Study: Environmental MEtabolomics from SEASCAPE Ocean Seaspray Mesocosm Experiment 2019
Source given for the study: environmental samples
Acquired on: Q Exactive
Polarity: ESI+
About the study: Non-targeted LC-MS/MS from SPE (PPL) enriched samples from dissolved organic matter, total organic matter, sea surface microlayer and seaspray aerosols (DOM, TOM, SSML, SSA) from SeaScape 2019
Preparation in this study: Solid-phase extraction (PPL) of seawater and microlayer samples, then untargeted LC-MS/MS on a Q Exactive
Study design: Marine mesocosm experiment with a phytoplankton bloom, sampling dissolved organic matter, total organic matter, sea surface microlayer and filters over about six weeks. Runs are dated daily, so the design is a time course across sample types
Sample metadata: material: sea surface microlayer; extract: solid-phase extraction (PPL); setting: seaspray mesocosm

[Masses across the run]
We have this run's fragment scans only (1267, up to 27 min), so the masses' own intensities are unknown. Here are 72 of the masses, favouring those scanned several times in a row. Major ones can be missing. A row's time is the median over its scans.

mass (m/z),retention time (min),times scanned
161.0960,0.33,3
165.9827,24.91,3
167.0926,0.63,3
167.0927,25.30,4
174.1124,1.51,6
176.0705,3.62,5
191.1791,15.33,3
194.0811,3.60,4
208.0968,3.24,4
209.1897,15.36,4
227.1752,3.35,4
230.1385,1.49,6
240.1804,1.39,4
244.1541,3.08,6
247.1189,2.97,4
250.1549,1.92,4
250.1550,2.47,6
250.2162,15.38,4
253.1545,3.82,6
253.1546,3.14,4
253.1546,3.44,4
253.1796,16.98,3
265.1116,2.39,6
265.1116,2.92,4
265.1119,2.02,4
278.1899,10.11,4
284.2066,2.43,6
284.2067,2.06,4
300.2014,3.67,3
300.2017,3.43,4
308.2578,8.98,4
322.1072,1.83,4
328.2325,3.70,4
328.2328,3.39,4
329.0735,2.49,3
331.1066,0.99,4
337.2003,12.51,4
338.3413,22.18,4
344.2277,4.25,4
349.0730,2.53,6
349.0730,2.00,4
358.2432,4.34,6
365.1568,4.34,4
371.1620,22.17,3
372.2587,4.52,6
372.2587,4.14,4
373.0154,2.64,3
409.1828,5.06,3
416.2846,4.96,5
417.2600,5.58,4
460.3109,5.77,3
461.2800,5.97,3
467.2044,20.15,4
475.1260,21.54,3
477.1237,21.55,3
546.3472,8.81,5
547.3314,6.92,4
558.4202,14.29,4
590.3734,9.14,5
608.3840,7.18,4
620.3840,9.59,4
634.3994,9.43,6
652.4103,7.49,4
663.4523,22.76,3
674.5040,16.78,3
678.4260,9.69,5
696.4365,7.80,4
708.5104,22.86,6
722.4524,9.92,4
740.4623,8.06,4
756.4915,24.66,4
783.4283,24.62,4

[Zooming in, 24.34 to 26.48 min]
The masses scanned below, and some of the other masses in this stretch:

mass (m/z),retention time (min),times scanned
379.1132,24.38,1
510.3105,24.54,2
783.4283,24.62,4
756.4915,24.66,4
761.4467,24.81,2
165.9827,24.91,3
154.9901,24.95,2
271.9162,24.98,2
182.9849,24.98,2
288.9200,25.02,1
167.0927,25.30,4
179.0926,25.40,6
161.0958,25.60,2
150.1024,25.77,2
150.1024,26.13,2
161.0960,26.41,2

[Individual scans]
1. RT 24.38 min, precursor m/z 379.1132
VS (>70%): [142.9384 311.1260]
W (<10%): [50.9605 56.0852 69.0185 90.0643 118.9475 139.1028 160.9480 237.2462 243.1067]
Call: Best ion formula, uncertain: C15H29ClNaO3S2+. This ion alone may not settle the call. Estimated probability 0.58.
Peak formulas, by exact mass: 142.9384 C2H4ClOS2+; 311.1260 C14H28ClOS2+ (loss of CHNaO2)

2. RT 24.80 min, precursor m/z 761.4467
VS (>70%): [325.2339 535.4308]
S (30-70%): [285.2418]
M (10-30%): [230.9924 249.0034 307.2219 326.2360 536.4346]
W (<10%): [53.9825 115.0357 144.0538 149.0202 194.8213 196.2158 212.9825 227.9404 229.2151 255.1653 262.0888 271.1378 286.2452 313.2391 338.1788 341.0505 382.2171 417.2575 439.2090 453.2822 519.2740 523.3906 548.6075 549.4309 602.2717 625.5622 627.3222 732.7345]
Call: Tentatively the lipid SQDG 28:0 (C37H70O12S, [M+Na]+). Estimated probability 0.51.
Peak formulas, by exact mass: 115.0357 C3H8NaO3+; 149.0202 C6H6NaO3+; 212.9825 C6H6NaO5S+; 285.2418 C17H33O3+; 325.2339 C17H34NaO4+; 453.2822 C23H42NaO7+

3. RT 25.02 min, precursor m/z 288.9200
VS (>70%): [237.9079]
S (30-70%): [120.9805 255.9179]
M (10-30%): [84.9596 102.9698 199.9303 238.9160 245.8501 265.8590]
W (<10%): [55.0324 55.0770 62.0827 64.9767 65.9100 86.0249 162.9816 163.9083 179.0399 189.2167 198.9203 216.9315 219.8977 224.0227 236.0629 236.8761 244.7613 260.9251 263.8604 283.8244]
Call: Likely inorganic or metal-containing ion. Estimated probability 0.80.

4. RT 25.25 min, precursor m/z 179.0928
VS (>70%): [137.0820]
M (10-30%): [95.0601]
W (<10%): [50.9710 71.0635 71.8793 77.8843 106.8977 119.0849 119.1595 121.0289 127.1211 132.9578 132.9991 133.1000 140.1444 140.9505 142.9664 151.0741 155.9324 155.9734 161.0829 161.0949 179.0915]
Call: Likely formula C8H10N4O ([M+H]+, ion C8H11N4O+). This scan alone may not settle the call. Estimated probability 0.85.
Peak formulas, by exact mass: 95.0601 C5H7N2+ (loss of C3H4N2O); 137.0820 C6H9N4+ (loss of C2H2O); 179.0915 precursor

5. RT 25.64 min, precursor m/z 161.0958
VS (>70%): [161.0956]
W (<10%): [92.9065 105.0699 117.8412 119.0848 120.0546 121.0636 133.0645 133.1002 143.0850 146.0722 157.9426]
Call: Composition C11H13O+; not identified further. Possibly formed in the source. Estimated probability 1.00.
Peak formulas, by exact mass: 105.0699 C8H9+ (loss of C3H4O); 119.0848 C9H11+ (loss of C2H2O); 121.0636 C8H9O+ (loss of C3H4); 133.0645 C9H9O+ (loss of C2H4); 133.1002 C10H13+ (loss of CO); 143.0850 C11H11+ (loss of H2O); 146.0722 C10H10O+•; 161.0956 precursor

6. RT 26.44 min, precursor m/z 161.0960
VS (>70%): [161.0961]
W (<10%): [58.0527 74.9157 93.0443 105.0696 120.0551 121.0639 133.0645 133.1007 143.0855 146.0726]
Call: Composition C11H13O+; not identified further. Estimated probability 1.00.
Peak formulas, by exact mass: 105.0696 C8H9+ (loss of C3H4O); 121.0639 C8H9O+ (loss of C3H4); 133.0645 C9H9O+ (loss of C2H4); 133.1007 C10H13+ (loss of CO); 143.0855 C11H11+ (loss of H2O); 146.0726 C10H10O+•; 161.0961 precursor

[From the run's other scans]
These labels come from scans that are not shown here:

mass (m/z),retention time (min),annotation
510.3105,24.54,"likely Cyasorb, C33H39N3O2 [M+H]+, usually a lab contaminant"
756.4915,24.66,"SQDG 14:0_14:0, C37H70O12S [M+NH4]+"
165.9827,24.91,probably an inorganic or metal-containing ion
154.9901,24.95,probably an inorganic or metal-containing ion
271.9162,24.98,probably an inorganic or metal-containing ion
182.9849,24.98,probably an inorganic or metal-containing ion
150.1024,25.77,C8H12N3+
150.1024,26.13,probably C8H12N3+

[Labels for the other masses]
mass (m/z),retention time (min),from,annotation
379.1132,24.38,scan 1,tentatively C15H29ClNaO3S2+
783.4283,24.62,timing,probably [M+2Na-H]+ of the molecule that gives 756.4915 (SQDG 14:0_14:0)
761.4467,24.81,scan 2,"tentatively SQDG 28:0, C37H70O12S [M+Na]+"
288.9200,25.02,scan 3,probably an inorganic or metal-containing ion
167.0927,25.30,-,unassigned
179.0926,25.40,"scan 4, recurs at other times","probably C8H10N4O [M+H]+ (perhaps background, or a peak's tail)"
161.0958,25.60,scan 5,C11H13O+
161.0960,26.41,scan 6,C11H13O+

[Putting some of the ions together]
- At 24.66 min, 2 masses probably come from one molecule, SQDG 14:0_14:0 (C37H70O12S): 756.4915 [M+NH4]+ and 783.4283 [M+2Na-H]+.